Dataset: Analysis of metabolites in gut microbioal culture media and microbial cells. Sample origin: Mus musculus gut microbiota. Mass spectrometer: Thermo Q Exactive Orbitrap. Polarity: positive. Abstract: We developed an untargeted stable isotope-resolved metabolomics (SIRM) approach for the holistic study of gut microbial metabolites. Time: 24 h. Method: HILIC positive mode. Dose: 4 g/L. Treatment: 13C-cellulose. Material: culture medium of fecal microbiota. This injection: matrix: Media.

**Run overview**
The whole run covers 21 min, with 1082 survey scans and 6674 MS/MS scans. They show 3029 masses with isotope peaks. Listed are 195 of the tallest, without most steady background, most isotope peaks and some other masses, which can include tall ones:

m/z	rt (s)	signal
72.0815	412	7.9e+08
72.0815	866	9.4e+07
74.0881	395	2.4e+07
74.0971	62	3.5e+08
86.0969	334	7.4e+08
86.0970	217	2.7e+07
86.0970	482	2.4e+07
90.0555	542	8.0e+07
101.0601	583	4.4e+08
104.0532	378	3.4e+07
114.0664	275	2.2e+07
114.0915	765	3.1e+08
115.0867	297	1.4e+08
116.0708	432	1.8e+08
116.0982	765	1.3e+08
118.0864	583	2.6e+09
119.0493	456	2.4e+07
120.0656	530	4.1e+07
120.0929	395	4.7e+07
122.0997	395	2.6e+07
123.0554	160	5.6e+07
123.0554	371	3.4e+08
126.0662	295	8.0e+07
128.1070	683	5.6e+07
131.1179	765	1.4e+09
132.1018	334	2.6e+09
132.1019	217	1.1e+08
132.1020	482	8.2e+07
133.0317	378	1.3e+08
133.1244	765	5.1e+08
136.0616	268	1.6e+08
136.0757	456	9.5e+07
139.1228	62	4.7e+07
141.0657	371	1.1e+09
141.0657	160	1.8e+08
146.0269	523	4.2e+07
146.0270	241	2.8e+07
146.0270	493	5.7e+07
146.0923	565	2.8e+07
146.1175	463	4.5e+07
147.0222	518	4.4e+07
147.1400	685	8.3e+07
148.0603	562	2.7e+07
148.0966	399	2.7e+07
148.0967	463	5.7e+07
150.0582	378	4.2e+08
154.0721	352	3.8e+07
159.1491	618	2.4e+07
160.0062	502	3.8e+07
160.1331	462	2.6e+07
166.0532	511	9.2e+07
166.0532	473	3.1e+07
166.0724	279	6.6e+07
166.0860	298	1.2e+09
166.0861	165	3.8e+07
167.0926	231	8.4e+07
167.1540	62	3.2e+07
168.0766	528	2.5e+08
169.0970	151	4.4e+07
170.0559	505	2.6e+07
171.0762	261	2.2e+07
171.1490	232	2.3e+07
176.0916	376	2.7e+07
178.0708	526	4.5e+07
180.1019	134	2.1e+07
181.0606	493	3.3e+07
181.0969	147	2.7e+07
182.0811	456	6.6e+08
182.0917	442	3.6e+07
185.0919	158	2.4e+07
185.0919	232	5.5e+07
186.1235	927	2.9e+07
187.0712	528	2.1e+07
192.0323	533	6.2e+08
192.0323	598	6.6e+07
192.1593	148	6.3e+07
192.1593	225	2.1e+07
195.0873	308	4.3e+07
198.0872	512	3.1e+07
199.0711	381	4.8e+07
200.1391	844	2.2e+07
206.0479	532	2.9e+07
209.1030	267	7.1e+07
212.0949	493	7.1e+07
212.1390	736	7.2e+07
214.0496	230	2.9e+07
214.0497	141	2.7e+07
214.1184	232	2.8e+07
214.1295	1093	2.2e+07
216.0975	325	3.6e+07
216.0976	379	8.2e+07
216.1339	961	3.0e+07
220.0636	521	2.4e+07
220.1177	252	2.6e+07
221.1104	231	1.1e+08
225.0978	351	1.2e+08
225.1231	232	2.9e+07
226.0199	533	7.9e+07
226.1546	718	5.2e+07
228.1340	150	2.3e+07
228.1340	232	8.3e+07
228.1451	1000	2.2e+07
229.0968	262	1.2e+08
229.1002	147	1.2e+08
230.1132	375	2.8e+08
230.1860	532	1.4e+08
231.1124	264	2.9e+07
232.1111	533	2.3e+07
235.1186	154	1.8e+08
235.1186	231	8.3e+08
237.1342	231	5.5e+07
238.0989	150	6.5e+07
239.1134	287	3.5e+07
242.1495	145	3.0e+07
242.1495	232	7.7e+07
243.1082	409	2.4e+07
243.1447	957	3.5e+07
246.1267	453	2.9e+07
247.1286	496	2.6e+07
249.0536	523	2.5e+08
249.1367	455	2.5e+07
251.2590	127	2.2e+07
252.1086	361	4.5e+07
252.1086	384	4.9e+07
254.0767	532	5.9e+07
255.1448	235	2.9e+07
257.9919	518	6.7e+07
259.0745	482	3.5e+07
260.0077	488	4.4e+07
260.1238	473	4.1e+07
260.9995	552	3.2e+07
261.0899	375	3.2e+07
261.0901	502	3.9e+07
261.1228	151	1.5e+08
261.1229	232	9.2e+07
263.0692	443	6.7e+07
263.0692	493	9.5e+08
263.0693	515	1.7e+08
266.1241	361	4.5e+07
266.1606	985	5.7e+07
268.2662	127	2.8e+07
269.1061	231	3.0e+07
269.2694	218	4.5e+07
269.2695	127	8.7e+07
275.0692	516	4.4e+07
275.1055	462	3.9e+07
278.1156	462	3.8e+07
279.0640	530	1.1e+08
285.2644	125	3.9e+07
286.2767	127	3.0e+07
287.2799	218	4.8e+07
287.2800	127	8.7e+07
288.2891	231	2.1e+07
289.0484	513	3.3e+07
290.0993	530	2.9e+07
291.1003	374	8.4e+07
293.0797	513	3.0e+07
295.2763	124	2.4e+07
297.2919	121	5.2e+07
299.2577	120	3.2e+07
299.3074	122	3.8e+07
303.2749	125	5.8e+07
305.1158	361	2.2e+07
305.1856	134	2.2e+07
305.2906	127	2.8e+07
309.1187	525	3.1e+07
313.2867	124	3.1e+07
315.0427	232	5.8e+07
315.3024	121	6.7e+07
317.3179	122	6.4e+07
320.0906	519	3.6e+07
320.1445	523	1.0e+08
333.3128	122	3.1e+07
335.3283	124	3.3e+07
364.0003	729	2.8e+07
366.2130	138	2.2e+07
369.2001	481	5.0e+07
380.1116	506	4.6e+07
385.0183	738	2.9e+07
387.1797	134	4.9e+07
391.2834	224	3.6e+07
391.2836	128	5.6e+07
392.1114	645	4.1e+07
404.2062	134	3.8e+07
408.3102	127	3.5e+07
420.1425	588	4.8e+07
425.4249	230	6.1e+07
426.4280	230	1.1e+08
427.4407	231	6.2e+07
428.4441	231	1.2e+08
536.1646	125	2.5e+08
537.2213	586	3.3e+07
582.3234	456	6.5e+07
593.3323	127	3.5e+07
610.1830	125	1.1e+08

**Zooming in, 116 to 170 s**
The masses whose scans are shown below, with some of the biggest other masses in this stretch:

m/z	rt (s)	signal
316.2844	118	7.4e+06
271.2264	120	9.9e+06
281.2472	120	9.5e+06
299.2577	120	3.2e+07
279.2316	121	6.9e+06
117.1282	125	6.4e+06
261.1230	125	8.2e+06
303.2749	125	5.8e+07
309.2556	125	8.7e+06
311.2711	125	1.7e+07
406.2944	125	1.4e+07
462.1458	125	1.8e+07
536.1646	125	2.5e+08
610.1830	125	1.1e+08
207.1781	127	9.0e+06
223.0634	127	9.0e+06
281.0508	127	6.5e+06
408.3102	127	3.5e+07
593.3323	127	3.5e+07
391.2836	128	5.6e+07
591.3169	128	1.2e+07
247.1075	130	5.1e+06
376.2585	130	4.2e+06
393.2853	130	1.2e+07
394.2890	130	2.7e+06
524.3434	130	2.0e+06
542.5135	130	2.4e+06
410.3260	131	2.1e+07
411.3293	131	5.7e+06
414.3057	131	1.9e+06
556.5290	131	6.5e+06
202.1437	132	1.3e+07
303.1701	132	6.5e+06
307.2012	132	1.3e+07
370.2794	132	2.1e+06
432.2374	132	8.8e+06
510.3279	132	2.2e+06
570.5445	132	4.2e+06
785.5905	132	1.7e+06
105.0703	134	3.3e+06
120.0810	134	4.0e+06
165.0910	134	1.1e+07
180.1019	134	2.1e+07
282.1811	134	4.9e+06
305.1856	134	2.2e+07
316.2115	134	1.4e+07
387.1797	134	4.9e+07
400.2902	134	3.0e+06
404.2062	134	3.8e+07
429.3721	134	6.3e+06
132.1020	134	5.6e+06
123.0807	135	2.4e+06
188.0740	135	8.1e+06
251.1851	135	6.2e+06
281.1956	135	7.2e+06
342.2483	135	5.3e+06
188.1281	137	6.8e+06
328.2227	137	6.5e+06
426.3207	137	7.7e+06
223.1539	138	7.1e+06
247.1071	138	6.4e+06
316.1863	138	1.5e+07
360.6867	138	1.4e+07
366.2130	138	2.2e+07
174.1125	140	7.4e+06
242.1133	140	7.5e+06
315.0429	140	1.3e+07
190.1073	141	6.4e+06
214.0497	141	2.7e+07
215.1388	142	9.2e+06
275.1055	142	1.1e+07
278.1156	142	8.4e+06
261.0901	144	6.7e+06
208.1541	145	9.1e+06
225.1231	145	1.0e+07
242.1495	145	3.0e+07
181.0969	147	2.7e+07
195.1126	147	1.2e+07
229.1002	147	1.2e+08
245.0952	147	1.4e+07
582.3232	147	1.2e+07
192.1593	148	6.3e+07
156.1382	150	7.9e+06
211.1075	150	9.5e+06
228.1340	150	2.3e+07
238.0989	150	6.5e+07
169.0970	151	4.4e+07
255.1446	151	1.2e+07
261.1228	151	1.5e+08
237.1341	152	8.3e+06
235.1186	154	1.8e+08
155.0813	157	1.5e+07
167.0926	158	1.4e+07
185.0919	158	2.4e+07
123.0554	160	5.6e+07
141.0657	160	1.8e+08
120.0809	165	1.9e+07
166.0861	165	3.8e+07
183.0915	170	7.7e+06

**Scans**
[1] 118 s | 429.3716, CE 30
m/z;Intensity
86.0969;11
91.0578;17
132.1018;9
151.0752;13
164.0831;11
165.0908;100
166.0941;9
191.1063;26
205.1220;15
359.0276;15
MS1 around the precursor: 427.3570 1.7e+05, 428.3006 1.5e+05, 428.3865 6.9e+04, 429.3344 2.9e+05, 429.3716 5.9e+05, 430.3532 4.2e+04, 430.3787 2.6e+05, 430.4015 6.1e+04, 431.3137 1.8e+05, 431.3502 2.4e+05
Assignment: By mass alone: 86.0969 C5H12N+.

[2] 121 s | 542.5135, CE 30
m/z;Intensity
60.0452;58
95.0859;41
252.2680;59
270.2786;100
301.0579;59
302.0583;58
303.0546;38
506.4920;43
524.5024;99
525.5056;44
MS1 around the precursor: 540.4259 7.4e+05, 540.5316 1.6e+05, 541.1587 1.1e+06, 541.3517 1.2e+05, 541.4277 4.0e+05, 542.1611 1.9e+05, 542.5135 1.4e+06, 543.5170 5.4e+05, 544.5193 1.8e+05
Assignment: Likely the lipid Cer 33:0;O3 (C33H67NO4, [M+H]+). Confidence 0.75.
Peak formulas, by exact mass:
- 524.5024 = C33H66NO3+
- 506.4920 = C33H64NO2+
- 270.2786 = C17H36NO+
- 252.2680 = C17H34N+
- 95.0859 = C7H11+
- 60.0452 = C2H6NO+

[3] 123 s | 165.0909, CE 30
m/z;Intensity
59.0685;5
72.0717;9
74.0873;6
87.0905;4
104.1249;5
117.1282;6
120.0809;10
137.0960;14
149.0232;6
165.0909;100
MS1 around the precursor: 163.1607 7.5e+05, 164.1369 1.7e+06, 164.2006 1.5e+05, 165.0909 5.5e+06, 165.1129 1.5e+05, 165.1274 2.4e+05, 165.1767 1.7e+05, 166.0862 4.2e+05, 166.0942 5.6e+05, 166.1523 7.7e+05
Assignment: Losses from the precursor: CO to 137.0960. By mass alone: 120.0809 C8H10N+. Often a marker: 120.0809 (phenylalanine immonium); isomers are possible.

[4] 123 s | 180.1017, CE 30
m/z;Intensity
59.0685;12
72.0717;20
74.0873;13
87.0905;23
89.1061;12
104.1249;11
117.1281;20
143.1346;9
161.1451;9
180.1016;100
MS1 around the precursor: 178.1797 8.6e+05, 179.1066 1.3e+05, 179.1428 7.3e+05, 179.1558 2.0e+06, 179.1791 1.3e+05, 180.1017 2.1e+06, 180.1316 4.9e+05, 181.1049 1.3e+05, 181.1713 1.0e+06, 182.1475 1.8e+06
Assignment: Ion C10H14NO2+, likely [M+H]+ of C10H13NO2; structure open. Some main peaks are unassigned, so the spectrum may be mixed.

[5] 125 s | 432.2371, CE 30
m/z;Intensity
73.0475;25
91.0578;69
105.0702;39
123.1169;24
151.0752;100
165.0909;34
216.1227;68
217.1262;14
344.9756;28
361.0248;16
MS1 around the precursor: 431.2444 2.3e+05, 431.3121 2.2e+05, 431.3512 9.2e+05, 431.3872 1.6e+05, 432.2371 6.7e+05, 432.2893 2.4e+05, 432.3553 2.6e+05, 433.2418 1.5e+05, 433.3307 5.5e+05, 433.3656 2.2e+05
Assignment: By mass alone: 123.1169 C9H15+, 105.0702 C8H9+.

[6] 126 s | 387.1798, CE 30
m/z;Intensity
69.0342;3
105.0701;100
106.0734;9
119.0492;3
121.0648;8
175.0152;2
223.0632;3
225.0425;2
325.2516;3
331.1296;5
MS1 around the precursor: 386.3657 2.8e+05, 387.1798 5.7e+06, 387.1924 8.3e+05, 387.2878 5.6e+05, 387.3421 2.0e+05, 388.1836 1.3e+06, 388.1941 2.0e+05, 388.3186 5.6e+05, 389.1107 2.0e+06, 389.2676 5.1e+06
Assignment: Ion C22H27O6+, likely [M+H]+ of C22H26O6; structure open. Confidence 0.91.
Peak formulas, by exact mass:
- 121.0648 = C8H9O+
- 105.0701 = C8H9+
Possible structures for C22H26O6 [M+H]+ (probability):
- Cc1ccc(C2OC3COC(c4ccc(C)cc4)OC3C(C(O)CO)O2)cc1: 51%
- Cc1ccc(C2OCC(C3OC(c4ccc(C)cc4)OC3C(O)CO)O2)cc1: 5%
- Cc1ccc(C2OCC(C(O)C(O)C3COC(c4ccc(C)cc4)O3)O2)cc1: 4%
- none of these: 40%

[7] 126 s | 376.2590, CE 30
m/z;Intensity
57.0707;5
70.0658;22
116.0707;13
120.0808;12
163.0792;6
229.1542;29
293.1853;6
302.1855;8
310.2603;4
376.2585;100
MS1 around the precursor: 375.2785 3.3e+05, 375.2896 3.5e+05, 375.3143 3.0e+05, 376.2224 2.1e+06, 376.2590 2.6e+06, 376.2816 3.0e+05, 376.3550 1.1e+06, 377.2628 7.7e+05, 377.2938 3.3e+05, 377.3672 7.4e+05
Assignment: Ion formula probably C21H34N3O3+. Confidence 0.50. The spectrum may be mixed.
Peak formulas, by exact mass:
- 376.2585 = C21H34N3O3+ (precursor)
- 302.1855 = C17H24N3O2+
- 293.1853 = C16H25N2O3+
- 229.1542 = C11H21N2O3+
- 120.0808 = C8H10N+
- 116.0707 = C5H10NO2+
- 70.0658 = C4H8N+
- 57.0707 = C4H9+
Possible structures for C21H33N3O3 [M+H]+ (probability):
- CC(C)(C)C(=O)Nc1cc(NC(=O)C(C)(C)C)cc(NC(=O)C(C)(C)C)c1: 26%
- none of these: 74%

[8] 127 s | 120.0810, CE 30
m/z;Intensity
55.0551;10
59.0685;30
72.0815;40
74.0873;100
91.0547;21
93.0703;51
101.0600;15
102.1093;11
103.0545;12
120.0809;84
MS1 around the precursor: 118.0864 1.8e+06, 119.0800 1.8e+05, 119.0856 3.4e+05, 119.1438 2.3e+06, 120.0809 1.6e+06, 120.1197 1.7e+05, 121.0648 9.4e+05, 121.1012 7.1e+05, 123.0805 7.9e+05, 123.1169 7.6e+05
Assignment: Ion formula probably C8H10N+.

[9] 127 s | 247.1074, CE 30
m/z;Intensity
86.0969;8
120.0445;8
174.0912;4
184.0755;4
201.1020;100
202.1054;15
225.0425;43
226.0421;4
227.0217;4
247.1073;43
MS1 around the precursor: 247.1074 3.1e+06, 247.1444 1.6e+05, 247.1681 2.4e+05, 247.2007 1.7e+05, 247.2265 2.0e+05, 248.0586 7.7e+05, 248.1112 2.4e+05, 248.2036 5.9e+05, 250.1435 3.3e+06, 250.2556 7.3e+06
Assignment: Ion C13H15N2O3+, likely [M+H]+ of C13H14N2O3; structure open. Confidence 0.94.
Peak formulas, by exact mass:
- 247.1073 = C13H15N2O3+ (precursor)
- 201.1020 = C12H13N2O+
- 184.0755 = C12H10NO+
- 174.0912 = C11H12NO+
- 120.0445 = C7H6NO+

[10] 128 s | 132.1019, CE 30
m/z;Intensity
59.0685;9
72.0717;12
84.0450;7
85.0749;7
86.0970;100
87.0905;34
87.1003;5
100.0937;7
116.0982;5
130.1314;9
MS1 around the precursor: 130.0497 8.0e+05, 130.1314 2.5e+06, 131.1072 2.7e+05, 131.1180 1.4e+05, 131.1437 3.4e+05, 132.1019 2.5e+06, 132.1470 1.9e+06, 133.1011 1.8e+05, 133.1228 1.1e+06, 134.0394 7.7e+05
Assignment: Composition C6H14NO2+; not identified further. Confidence 1.00. Class: Carboxylic acids and derivatives. May be an in-source fragment.
Peak formulas, by exact mass:
- 86.0970 = C5H12N+
- 84.0450 = C4H6NO+

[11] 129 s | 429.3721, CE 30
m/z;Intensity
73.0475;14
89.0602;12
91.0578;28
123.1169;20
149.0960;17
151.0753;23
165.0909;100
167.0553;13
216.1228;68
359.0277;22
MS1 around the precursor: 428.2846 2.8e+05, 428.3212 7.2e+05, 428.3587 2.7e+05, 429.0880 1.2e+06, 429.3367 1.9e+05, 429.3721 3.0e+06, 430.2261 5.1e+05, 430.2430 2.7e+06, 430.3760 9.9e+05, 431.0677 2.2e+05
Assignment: Ion C29H49O2+, likely [M+H]+ of C29H48O2; structure open. Confidence 0.84. Class: Prenol lipids.
Peak formulas, by exact mass:
- 165.0909 = C10H13O2+
- 151.0753 = C9H11O2+
- 149.0960 = C10H13O+
- 123.1169 = C9H15+
Possible structures for C29H48O2 [M+H]+ (probability):
- Cc1c(C)c2c(c(C)c1O)C=CC(C)(CCCC(C)CCCC(C)CCCC(C)C)O2: 19%
- none of these: 81%

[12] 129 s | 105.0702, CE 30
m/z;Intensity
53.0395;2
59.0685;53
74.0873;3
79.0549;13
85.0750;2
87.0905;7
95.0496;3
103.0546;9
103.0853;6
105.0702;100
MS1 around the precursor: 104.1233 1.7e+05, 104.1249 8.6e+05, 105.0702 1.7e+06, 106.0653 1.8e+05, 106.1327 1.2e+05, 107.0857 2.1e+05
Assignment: Elutes with scan 6, which has this ion among its fragments, so it may be a piece formed before the scan. Going by this scan only: Ion formula probably C8H9+.

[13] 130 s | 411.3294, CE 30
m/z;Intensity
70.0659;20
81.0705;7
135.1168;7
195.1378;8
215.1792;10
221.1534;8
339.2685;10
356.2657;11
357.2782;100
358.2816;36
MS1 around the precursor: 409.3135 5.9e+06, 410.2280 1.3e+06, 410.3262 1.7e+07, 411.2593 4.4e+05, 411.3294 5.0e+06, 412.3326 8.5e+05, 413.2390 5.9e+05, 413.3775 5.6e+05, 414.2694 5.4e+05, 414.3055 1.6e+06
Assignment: Composition C24H44NO4+; not identified further. Confidence 0.98. Class: Steroids and steroid derivatives. The selected precursor is its M+1 isotope peak.

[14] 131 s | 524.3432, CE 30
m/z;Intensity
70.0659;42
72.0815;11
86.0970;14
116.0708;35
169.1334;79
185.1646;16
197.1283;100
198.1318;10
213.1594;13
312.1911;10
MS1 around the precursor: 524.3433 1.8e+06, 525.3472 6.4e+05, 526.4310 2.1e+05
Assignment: [M+H]+ of C26H45N5O6; a weak lead is CC(C)CC(NC(=O)C(N)C(C)C)C(=O)N1CCCC1C(=O)NC(C(=O)N1CCCC1C(=O)O)C(C)C or something close to it. Confidence 0.57. Class: Polypeptides.
Peak formulas, by exact mass:
- 312.1911 = C15H26N3O4+
- 213.1594 = C11H21N2O2+
- 197.1283 = C10H17N2O2+
- 185.1646 = C10H21N2O+
- 169.1334 = C9H17N2O+
- 116.0708 = C5H10NO2+
- 86.0970 = C5H12N+
- 72.0815 = C4H10N+
- 70.0659 = C4H8N+

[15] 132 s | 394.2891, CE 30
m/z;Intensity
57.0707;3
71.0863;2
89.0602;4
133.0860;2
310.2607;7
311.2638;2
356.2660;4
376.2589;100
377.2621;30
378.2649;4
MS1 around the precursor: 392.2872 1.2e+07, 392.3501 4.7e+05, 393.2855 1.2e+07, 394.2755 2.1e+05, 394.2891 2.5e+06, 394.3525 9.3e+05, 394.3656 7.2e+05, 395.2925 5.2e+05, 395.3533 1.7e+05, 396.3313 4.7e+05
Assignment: Tentatively CC(C)(C)C(=O)Nc1cc(NC(=O)C(C)(C)C)cc(NC(=O)C(C)(C)C)c1 (C21H33N3O3, [M+NH4]+). Confidence 0.61. Class: Benzene and substituted derivatives. The selected precursor is its M+1 isotope peak.

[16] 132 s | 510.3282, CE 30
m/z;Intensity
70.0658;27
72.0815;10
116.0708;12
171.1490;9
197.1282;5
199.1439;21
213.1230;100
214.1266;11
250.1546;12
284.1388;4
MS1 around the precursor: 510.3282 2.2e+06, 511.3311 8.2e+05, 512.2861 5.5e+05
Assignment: Ion C25H44N5O6+, likely [M+H]+ of C25H43N5O6; structure open. Confidence 0.91. Class: Polypeptides.
Peak formulas, by exact mass:
- 250.1546 = C13H20N3O2+
- 213.1230 = C10H17N2O3+
- 199.1439 = C10H19N2O2+
- 197.1282 = C10H17N2O2+
- 171.1490 = C9H19N2O+
- 116.0708 = C5H10NO2+
- 72.0815 = C4H10N+
- 70.0658 = C4H8N+
Possible structures for C25H43N5O6 [M+H]+ (probability):
- CC(C)C(N)C(=O)NC(C(=O)NC(C(=O)N1CCCC1C(=O)N1CCCC1C(=O)O)C(C)C)C(C)C: 50%
- none of these: 50%

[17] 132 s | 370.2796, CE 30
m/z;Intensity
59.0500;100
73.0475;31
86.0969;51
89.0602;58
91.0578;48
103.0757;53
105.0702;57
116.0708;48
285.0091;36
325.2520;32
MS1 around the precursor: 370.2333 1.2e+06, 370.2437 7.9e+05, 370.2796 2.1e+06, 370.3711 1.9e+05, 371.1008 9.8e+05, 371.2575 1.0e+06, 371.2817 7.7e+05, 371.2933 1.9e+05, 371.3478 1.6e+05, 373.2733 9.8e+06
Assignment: Ion formula probably C17H40NO7+. This spectrum alone may not be enough to confirm it. Confidence 0.75. The spectrum may be mixed.
Peak formulas, by exact mass:
- 105.0702 = C8H9+
- 103.0757 = C5H11O2+
- 89.0602 = C4H9O2+
- 59.0500 = C3H7O+

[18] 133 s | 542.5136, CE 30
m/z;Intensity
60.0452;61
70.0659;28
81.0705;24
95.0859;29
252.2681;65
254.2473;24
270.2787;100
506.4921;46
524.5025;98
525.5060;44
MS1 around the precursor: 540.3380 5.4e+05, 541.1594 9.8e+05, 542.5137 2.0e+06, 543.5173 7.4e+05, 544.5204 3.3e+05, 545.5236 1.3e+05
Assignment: Ion C33H68NO4+, likely [M+H]+ of C33H67NO4; structure open. Confidence 0.94. Class: Sphingolipids.
Peak formulas, by exact mass:
- 524.5025 = C33H66NO3+
- 506.4921 = C33H64NO2+
- 270.2787 = C17H36NO+
- 254.2473 = C16H32NO+
- 252.2681 = C17H34N+
- 95.0859 = C7H11+
- 81.0705 = C6H9+
- 70.0659 = C4H8N+
- 60.0452 = C2H6NO+

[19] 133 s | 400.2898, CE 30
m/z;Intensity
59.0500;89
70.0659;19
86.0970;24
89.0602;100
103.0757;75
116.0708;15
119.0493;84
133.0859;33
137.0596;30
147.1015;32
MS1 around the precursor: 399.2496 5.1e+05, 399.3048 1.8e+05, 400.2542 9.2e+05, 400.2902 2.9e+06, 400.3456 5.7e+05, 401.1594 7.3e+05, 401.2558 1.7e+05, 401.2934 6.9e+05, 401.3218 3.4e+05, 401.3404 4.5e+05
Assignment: Ion formula probably C18H42NO8+. This spectrum alone may not be enough to confirm it. Confidence 0.75.
Peak formulas, by exact mass:
- 147.1015 = C7H15O3+
- 137.0596 = C8H9O2+
- 133.0859 = C6H13O3+
- 119.0493 = C8H7O+
- 103.0757 = C5H11O2+
- 89.0602 = C4H9O2+
- 59.0500 = C3H7O+

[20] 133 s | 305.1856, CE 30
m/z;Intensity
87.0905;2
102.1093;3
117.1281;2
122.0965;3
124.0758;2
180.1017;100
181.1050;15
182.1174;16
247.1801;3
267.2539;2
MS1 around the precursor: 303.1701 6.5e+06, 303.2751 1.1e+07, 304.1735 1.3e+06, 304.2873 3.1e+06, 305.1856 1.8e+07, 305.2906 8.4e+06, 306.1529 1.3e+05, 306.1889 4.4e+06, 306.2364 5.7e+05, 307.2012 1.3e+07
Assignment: Tentative formulas, best first: C17H25N2O3+ 0.50.

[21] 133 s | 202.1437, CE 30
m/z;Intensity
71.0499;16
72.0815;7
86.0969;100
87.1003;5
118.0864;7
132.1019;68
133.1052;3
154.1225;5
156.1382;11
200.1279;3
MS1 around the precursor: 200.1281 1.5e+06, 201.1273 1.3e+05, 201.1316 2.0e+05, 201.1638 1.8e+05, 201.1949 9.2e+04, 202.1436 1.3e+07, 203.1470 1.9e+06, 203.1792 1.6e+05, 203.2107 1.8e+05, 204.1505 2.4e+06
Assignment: Ion C10H20NO3+, likely [M+H]+ of C10H19NO3; structure open. Confidence 0.98. Class: Carboxylic acids and derivatives.
Peak formulas, by exact mass:
- 156.1382 = C9H18NO+
- 154.1225 = C9H16NO+
- 132.1019 = C6H14NO2+
- 118.0864 = C5H12NO2+
- 86.0969 = C5H12N+
- 72.0815 = C4H10N+
- 71.0499 = C4H7O+

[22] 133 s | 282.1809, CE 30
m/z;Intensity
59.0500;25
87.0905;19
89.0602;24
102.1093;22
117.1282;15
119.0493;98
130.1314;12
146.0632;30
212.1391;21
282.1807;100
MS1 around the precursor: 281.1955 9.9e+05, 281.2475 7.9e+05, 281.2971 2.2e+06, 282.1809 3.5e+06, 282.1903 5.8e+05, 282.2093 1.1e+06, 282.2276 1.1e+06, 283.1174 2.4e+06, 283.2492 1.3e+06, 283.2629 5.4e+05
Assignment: Ion formula probably C14H24N3O3+. Confidence 0.69. The spectrum may be mixed.
Peak formulas, by exact mass:
- 282.1807 = C14H24N3O3+ (precursor)
- 212.1391 = C10H18N3O2+
- 119.0493 = C8H7O+
- 117.1282 = C7H17O+
- 59.0500 = C3H7O+

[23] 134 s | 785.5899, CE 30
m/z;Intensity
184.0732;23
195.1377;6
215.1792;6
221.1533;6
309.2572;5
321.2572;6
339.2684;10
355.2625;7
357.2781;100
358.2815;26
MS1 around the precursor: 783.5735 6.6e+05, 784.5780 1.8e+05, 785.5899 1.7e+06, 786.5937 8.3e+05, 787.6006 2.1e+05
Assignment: Composition C48H81O8+; not identified further. Confidence 1.00. Class: Steroids and steroid derivatives.
Peak formulas, by exact mass:
- 357.2781 = C24H37O2+
- 355.2625 = C24H35O2+
- 339.2684 = C24H35O+
- 321.2572 = C24H33+
- 309.2572 = C23H33+
- 221.1533 = C14H21O2+
- 215.1792 = C16H23+
- 195.1377 = C12H19O2+

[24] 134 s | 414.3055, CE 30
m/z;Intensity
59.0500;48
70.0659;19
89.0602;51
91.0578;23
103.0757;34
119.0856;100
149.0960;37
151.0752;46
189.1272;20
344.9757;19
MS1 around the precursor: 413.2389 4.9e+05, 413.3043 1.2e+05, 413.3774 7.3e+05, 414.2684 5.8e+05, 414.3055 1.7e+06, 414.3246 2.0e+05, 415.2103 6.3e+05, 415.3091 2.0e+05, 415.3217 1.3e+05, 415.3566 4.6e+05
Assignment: By mass alone: 119.0856 C9H11+, 89.0602 C4H9O2+, 70.0659 C4H8N+, 59.0500 C3H7O+. Often a marker: 89.0602 (polyethylene glycol unit), 70.0659 (proline immonium); isomers are possible.

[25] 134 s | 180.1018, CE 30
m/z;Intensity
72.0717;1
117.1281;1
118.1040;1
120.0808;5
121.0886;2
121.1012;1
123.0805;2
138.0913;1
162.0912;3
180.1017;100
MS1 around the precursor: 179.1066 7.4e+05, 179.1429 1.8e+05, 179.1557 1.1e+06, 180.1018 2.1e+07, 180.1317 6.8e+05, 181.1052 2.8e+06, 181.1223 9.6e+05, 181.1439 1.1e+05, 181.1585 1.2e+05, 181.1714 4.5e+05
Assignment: Composition C10H14NO2+; not identified further. Confidence 0.99.
Peak formulas, by exact mass:
- 180.1017 = C10H14NO2+ (precursor)
- 162.0912 = C10H12NO+
- 138.0913 = C8H12NO+
- 123.0805 = C8H11O+
- 121.1012 = C9H13+
- 121.0886 = C8H11N+•
- 120.0808 = C8H10N+

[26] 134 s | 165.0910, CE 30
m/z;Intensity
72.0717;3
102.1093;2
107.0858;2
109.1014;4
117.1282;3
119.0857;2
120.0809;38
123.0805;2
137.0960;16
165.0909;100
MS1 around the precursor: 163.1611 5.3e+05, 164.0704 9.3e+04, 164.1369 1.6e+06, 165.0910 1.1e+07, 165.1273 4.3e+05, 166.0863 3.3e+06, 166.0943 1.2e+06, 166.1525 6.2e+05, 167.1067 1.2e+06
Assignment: Losses from the precursor: CO to 137.0960. By mass alone: 120.0809 C8H10N+, 119.0857 C9H11+, 109.1014 C8H13+. Often a marker: 120.0809 (phenylalanine immonium); isomers are possible.

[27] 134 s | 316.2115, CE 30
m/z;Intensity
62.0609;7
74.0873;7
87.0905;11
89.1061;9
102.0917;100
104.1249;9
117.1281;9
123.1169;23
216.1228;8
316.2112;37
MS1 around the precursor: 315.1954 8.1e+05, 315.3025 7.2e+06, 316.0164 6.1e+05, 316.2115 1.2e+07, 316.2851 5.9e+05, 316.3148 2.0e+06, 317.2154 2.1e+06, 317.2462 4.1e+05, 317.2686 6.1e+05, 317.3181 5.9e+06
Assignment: Ion formula probably C16H30NO5+. Confidence 0.60.
Peak formulas, by exact mass:
- 316.2112 = C16H30NO5+ (precursor)
- 216.1228 = C10H18NO4+
- 123.1169 = C9H15+
- 117.1281 = C7H17O+
- 102.0917 = C5H12NO+
- 62.0609 = C2H8NO+

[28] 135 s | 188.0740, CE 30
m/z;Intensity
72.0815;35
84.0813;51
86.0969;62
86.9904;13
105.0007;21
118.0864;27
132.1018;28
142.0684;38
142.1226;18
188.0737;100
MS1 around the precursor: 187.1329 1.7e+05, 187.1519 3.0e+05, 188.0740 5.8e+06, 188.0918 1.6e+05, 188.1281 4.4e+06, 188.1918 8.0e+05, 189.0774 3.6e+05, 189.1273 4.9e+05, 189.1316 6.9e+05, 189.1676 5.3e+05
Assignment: Composition C8H14NO2S+; not identified further. Confidence 1.00. Class: Carboxylic acids and derivatives.
Peak formulas, by exact mass:
- 188.0737 = C8H14NO2S+ (precursor)
- 142.0684 = C7H12NS+
- 118.0864 = C5H12NO2+
- 105.0007 = C3H5O2S+
- 86.9904 = C3H3OS+
- 86.0969 = C5H12N+
- 84.0813 = C5H10N+
- 72.0815 = C4H10N+

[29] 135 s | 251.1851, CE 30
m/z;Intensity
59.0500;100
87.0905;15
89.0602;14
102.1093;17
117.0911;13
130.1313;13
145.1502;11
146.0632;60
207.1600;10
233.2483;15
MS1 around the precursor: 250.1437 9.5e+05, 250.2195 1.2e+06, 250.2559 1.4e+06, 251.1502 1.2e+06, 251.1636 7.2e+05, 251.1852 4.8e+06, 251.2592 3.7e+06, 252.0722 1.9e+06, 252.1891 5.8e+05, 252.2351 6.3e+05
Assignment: Ion C12H27O5+, likely [M+H]+ of C12H26O5; structure open. Confidence 0.92. Class: Organooxygen compounds.
Peak formulas, by exact mass:
- 207.1600 = C10H23O4+
- 117.0911 = C6H13O2+
- 89.0602 = C4H9O2+
- 59.0500 = C3H7O+
Possible structures for C12H26O5 [M+H]+ (probability):
- Tetrapropylene glycol, CC(O)COC(C)COC(C)COC(C)CO: 10%
- 3-[3-[3-(3-hydroxypropoxy)propoxy]propoxy]propan-1-ol, OCCCOCCCOCCCOCCCO: 4%
- none of these: 86%

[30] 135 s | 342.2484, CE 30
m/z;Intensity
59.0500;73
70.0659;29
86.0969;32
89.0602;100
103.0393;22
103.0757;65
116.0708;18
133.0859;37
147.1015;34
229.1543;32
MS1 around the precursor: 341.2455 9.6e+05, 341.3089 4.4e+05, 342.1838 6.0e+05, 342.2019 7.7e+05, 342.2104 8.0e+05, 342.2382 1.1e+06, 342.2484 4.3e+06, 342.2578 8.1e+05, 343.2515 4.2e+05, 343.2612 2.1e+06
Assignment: Ion formula probably C15H36NO7+. This spectrum alone may not be enough to confirm it. Confidence 0.63. The spectrum may be mixed.
Peak formulas, by exact mass:
- 147.1015 = C7H15O3+
- 133.0859 = C6H13O3+
- 103.0757 = C5H11O2+
- 103.0393 = C4H7O3+
- 89.0602 = C4H9O2+
- 59.0500 = C3H7O+

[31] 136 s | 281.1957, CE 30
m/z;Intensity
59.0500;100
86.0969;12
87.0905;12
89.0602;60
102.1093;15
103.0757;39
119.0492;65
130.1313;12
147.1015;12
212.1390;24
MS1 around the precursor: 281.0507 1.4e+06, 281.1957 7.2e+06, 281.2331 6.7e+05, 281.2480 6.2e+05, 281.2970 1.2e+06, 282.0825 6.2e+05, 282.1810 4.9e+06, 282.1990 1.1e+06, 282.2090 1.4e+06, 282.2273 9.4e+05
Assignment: By mass alone: 89.0602 C4H9O2+, 86.0969 C5H12N+, 59.0500 C3H7O+. Often a marker: 89.0602 (polyethylene glycol unit); isomers are possible.

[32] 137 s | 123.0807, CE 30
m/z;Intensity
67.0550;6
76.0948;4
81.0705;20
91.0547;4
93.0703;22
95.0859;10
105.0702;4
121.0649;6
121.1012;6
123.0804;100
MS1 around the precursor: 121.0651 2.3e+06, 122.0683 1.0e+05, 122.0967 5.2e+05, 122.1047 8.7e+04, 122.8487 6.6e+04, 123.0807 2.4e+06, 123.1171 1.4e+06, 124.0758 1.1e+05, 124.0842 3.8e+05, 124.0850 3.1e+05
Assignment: Comes out with scan 25, which has this ion among its fragments, so it may be a piece formed before the scan. Going by this scan only: Ion C8H11O+, likely [M+H]+ of C8H10O; structure open. Confidence 0.97.
Peak formulas, by exact mass:
- 123.0804 = C8H11O+ (precursor)
- 105.0702 = C8H9+
- 95.0859 = C7H11+
- 93.0703 = C7H9+
- 91.0547 = C7H7+
- 81.0705 = C6H9+
- 67.0550 = C5H7+

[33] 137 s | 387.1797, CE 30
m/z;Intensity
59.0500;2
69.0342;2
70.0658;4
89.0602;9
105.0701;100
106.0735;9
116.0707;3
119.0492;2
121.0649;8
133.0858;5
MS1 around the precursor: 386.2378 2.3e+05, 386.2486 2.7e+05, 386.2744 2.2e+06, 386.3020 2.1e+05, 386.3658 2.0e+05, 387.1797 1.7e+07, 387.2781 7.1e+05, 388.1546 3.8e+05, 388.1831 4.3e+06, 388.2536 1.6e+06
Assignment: Ion C22H27O6+, likely [M+H]+ of C22H26O6; structure open. Confidence 0.90.
Peak formulas, by exact mass:
- 121.0649 = C8H9O+
- 105.0701 = C8H9+
Possible structures for C22H26O6 [M+H]+ (probability):
- Cc1ccc(C2OC3COC(c4ccc(C)cc4)OC3C(C(O)CO)O2)cc1: 51%
- Cc1ccc(C2OCC(C3OC(c4ccc(C)cc4)OC3C(O)CO)O2)cc1: 5%
- Cc1ccc(C2OCC(C(O)C(O)C3COC(c4ccc(C)cc4)O3)O2)cc1: 4%
- none of these: 40%

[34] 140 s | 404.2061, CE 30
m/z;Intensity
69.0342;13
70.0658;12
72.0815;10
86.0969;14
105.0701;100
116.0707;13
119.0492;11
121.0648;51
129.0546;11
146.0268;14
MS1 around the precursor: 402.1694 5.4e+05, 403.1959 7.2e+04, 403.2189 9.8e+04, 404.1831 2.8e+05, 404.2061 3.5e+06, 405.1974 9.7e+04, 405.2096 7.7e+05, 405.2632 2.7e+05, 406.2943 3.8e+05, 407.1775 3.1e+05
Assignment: This mass peaks at the same time as that of scan 6, and the two masses fit one molecule, C22H26O6, as [M+H]+ there and [M+NH4]+ here. So this ion is probably C22H30NO6+.
Peak formulas, by exact mass:
- 129.0546 = C6H9O3+
- 121.0648 = C8H9O+
- 119.0492 = C8H7O+
- 105.0701 = C8H9+
- 69.0342 = C4H5O+
Possible structures for C22H26O6 [M+NH4]+ (probability):
- Cc1ccc(C2OC3COC(c4ccc(C)cc4)OC3C(C(O)CO)O2)cc1: 47%
- Cc1ccc(C2OCC(C(O)C(O)C3COC(c4ccc(C)cc4)O3)O2)cc1: 9%
- Cc1ccccc1C1OC2COC(c3ccccc3C)OC2C(C(O)CO)O1: 4%
- Cc1ccc(C2OCC(C3OC(c4ccc(C)cc4)OC3C(O)CO)O2)cc1: 3%
- none of these: 37%

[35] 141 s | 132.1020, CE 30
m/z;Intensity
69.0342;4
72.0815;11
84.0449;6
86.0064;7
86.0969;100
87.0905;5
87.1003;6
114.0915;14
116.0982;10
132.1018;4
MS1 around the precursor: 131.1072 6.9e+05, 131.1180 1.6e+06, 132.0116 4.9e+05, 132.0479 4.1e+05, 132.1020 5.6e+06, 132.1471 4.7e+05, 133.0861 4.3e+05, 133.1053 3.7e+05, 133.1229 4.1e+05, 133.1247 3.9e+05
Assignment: Composition C6H14NO2+; not identified further. Confidence 1.00. Class: Carboxylic acids and derivatives.
Peak formulas, by exact mass:
- 132.1018 = C6H14NO2+ (precursor)
- 114.0915 = C6H12NO+
- 86.0969 = C5H12N+
- 84.0449 = C4H6NO+
- 72.0815 = C4H10N+
- 69.0342 = C4H5O+

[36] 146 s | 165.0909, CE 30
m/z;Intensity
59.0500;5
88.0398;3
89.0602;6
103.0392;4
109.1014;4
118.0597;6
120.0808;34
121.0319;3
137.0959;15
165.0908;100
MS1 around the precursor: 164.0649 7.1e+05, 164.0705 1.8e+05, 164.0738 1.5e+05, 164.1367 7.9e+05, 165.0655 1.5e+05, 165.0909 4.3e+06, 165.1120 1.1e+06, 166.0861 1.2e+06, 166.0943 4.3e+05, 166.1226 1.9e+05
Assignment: Losses from the precursor: CO to 137.0959. By mass alone: 120.0808 C8H10N+, 109.1014 C8H13+, 89.0602 C4H9O2+, 59.0500 C3H7O+. Often a marker: 120.0808 (phenylalanine immonium), 89.0602 (polyethylene glycol unit); isomers are possible.

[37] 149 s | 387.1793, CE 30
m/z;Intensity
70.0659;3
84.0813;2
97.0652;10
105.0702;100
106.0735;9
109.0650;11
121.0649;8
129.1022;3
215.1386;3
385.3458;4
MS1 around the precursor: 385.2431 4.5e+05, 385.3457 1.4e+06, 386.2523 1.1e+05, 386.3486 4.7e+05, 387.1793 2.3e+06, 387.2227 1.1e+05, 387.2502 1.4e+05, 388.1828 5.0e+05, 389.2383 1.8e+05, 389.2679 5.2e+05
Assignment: Ion C22H27O6+, likely [M+H]+ of C22H26O6; structure open. Confidence 0.89.
Peak formulas, by exact mass:
- 121.0649 = C8H9O+
- 109.0650 = C7H9O+
- 105.0702 = C8H9+
- 97.0652 = C6H9O+
Possible structures for C22H26O6 [M+H]+ (probability):
- Cc1ccc(C2OC3COC(c4ccc(C)cc4)OC3C(C(O)CO)O2)cc1: 51%
- Cc1ccc(C2OCC(C3OC(c4ccc(C)cc4)OC3C(O)CO)O2)cc1: 5%
- Cc1ccc(C2OCC(C(O)C(O)C3COC(c4ccc(C)cc4)O3)O2)cc1: 4%
- none of these: 40%

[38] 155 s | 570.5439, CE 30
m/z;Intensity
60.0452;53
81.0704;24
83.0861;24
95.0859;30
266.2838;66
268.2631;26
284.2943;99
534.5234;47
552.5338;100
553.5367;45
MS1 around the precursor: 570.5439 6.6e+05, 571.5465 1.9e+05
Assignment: Ion C35H72NO4+, likely [M+H]+ of C35H71NO4; structure open. Confidence 0.98. Class: Sphingolipids.
Peak formulas, by exact mass:
- 552.5338 = C35H70NO3+
- 534.5234 = C35H68NO2+
- 284.2943 = C18H38NO+
- 268.2631 = C17H34NO+
- 266.2838 = C18H36N+
- 95.0859 = C7H11+
- 83.0861 = C6H11+
- 81.0704 = C6H9+
- 60.0452 = C2H6NO+

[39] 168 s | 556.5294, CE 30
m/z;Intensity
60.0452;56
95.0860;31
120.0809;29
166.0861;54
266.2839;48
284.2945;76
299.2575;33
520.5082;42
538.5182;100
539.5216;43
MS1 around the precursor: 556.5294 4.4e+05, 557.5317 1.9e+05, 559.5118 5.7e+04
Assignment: Ion C34H70NO4+, likely [M+H]+ of C34H69NO4; structure open. Confidence 0.95. Class: Sphingolipids.
Peak formulas, by exact mass:
- 538.5182 = C34H68NO3+
- 520.5082 = C34H66NO2+
- 299.2575 = C18H35O3+
- 284.2945 = C18H38NO+
- 266.2839 = C18H36N+
- 120.0809 = C8H10N+
- 95.0860 = C7H11+
- 60.0452 = C2H6NO+

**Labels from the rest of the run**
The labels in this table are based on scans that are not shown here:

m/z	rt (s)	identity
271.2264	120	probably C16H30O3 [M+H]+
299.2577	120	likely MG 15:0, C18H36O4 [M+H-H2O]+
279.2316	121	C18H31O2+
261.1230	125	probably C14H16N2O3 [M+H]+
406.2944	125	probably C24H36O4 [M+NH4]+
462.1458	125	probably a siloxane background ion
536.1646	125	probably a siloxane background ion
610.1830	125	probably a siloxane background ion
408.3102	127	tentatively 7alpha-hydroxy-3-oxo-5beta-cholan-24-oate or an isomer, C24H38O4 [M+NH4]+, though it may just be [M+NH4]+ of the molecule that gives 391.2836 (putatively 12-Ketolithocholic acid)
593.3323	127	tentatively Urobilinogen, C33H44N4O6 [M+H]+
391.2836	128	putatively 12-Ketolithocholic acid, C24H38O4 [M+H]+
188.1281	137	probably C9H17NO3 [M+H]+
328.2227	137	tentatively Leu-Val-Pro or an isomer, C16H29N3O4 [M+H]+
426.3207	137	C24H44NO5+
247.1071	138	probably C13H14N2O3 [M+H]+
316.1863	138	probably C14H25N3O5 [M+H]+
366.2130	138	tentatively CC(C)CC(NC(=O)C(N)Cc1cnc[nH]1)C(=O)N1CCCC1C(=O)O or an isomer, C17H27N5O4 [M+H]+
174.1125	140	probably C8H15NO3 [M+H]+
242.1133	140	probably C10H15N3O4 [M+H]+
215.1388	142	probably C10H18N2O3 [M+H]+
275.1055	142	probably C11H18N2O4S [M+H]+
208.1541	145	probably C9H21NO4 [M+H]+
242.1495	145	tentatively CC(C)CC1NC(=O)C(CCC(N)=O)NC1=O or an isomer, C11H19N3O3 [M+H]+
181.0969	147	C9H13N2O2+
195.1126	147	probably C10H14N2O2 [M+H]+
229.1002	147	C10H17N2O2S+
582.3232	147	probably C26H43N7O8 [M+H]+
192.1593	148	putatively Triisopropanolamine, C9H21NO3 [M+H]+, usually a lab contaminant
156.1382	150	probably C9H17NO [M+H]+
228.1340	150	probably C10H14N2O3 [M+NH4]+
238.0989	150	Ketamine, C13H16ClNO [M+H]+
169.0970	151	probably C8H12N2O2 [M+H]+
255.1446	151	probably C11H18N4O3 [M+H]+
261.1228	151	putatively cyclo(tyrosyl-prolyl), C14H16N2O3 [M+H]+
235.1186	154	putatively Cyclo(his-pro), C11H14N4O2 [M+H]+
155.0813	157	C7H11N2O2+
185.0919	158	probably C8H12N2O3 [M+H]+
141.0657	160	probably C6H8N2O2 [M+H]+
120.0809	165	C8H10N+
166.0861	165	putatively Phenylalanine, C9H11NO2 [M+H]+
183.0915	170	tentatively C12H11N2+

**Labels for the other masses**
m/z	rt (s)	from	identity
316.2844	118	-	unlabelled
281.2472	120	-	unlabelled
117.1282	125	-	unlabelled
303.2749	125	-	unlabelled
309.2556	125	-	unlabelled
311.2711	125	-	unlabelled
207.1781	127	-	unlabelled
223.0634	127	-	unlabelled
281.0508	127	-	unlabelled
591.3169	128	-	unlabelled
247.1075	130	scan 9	probably C13H14N2O3 [M+H]+
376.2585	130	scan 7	tentatively C21H34N3O3+ (the spectrum may be mixed)
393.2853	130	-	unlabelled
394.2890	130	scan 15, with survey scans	probably an isotope peak of 393.2853
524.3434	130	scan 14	tentatively CC(C)CC(NC(=O)C(N)C(C)C)C(=O)N1CCCC1C(=O)NC(C(=O)N1CCCC1C(=O)O)C(C)C or an isomer, C26H45N5O6 [M+H]+
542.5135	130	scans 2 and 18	likely Cer 33:0;O3, C33H67NO4 [M+H]+
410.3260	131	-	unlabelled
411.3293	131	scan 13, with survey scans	probably an isotope peak of 410.3260
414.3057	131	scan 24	unlabelled
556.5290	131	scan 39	probably C34H69NO4 [M+H]+
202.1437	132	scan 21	probably C10H19NO3 [M+H]+
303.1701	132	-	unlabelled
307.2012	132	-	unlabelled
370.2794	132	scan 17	tentatively C17H40NO7+ (the spectrum may be mixed)
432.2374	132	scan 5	unlabelled
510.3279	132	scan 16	probably C25H43N5O6 [M+H]+
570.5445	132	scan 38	probably C35H71NO4 [M+H]+
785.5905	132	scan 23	C48H81O8+
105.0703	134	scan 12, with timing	C8H9+, probably an in-source fragment of the molecule that gives 387.1797 (C22H26O6)
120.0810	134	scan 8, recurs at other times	tentatively C8H10N+ (perhaps background, or a peak's tail)
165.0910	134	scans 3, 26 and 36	unlabelled
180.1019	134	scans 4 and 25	probably C10H13NO2 [M+H]+ (the spectrum may be mixed)
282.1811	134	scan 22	tentatively C14H24N3O3+ (the spectrum may be mixed)
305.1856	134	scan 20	unlabelled
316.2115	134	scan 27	tentatively C16H30NO5+
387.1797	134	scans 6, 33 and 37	probably C22H26O6 [M+H]+
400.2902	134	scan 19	tentatively C18H42NO8+
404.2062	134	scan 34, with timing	probably [M+NH4]+ of the molecule that gives 387.1797 (C22H26O6)
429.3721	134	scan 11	probably C29H48O2 [M+H]+
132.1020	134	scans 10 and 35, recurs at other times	C6H14NO2+ (perhaps background, or a peak's tail)
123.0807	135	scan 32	probably C8H10O [M+H]+
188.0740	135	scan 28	C8H14NO2S+
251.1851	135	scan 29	probably C12H26O5 [M+H]+
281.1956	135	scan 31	unlabelled
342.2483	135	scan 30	tentatively C15H36NO7+ (the spectrum may be mixed)
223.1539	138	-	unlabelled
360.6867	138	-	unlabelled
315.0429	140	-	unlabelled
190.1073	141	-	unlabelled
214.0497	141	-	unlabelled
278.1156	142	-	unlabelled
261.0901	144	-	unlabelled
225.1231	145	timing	probably [M+H-NH3]+ of the molecule that gives 242.1495 (tentatively CC(C)CC1NC(=O)C(CCC(N)=O)NC1=O or an isomer)
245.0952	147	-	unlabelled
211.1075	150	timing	probably [M+H]+ of the molecule that gives 228.1340 (C10H14N2O3)
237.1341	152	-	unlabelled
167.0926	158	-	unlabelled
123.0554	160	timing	probably [M+H-H2O]+ of the molecule that gives 141.0657 (C6H8N2O2)

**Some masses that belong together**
- At 134 s, 3 masses probably come from one molecule, C22H26O6: 387.1797 [M+H]+, 404.2062 [M+NH4]+ and 105.0703 fragment.
- At 145 s, 2 masses probably come from one molecule, tentatively CC(C)CC1NC(=O)C(CCC(N)=O)NC1=O or an isomer (C11H19N3O3): 242.1495 [M+H]+ and 225.1231 [M+H-NH3]+.
- At 150 s, 2 masses probably come from one molecule, C10H14N2O3: 228.1340 [M+NH4]+ and 211.1075 [M+H]+.
- At 160 s, 2 masses probably come from one molecule, C6H8N2O2: 141.0657 [M+H]+ and 123.0554 [M+H-H2O]+.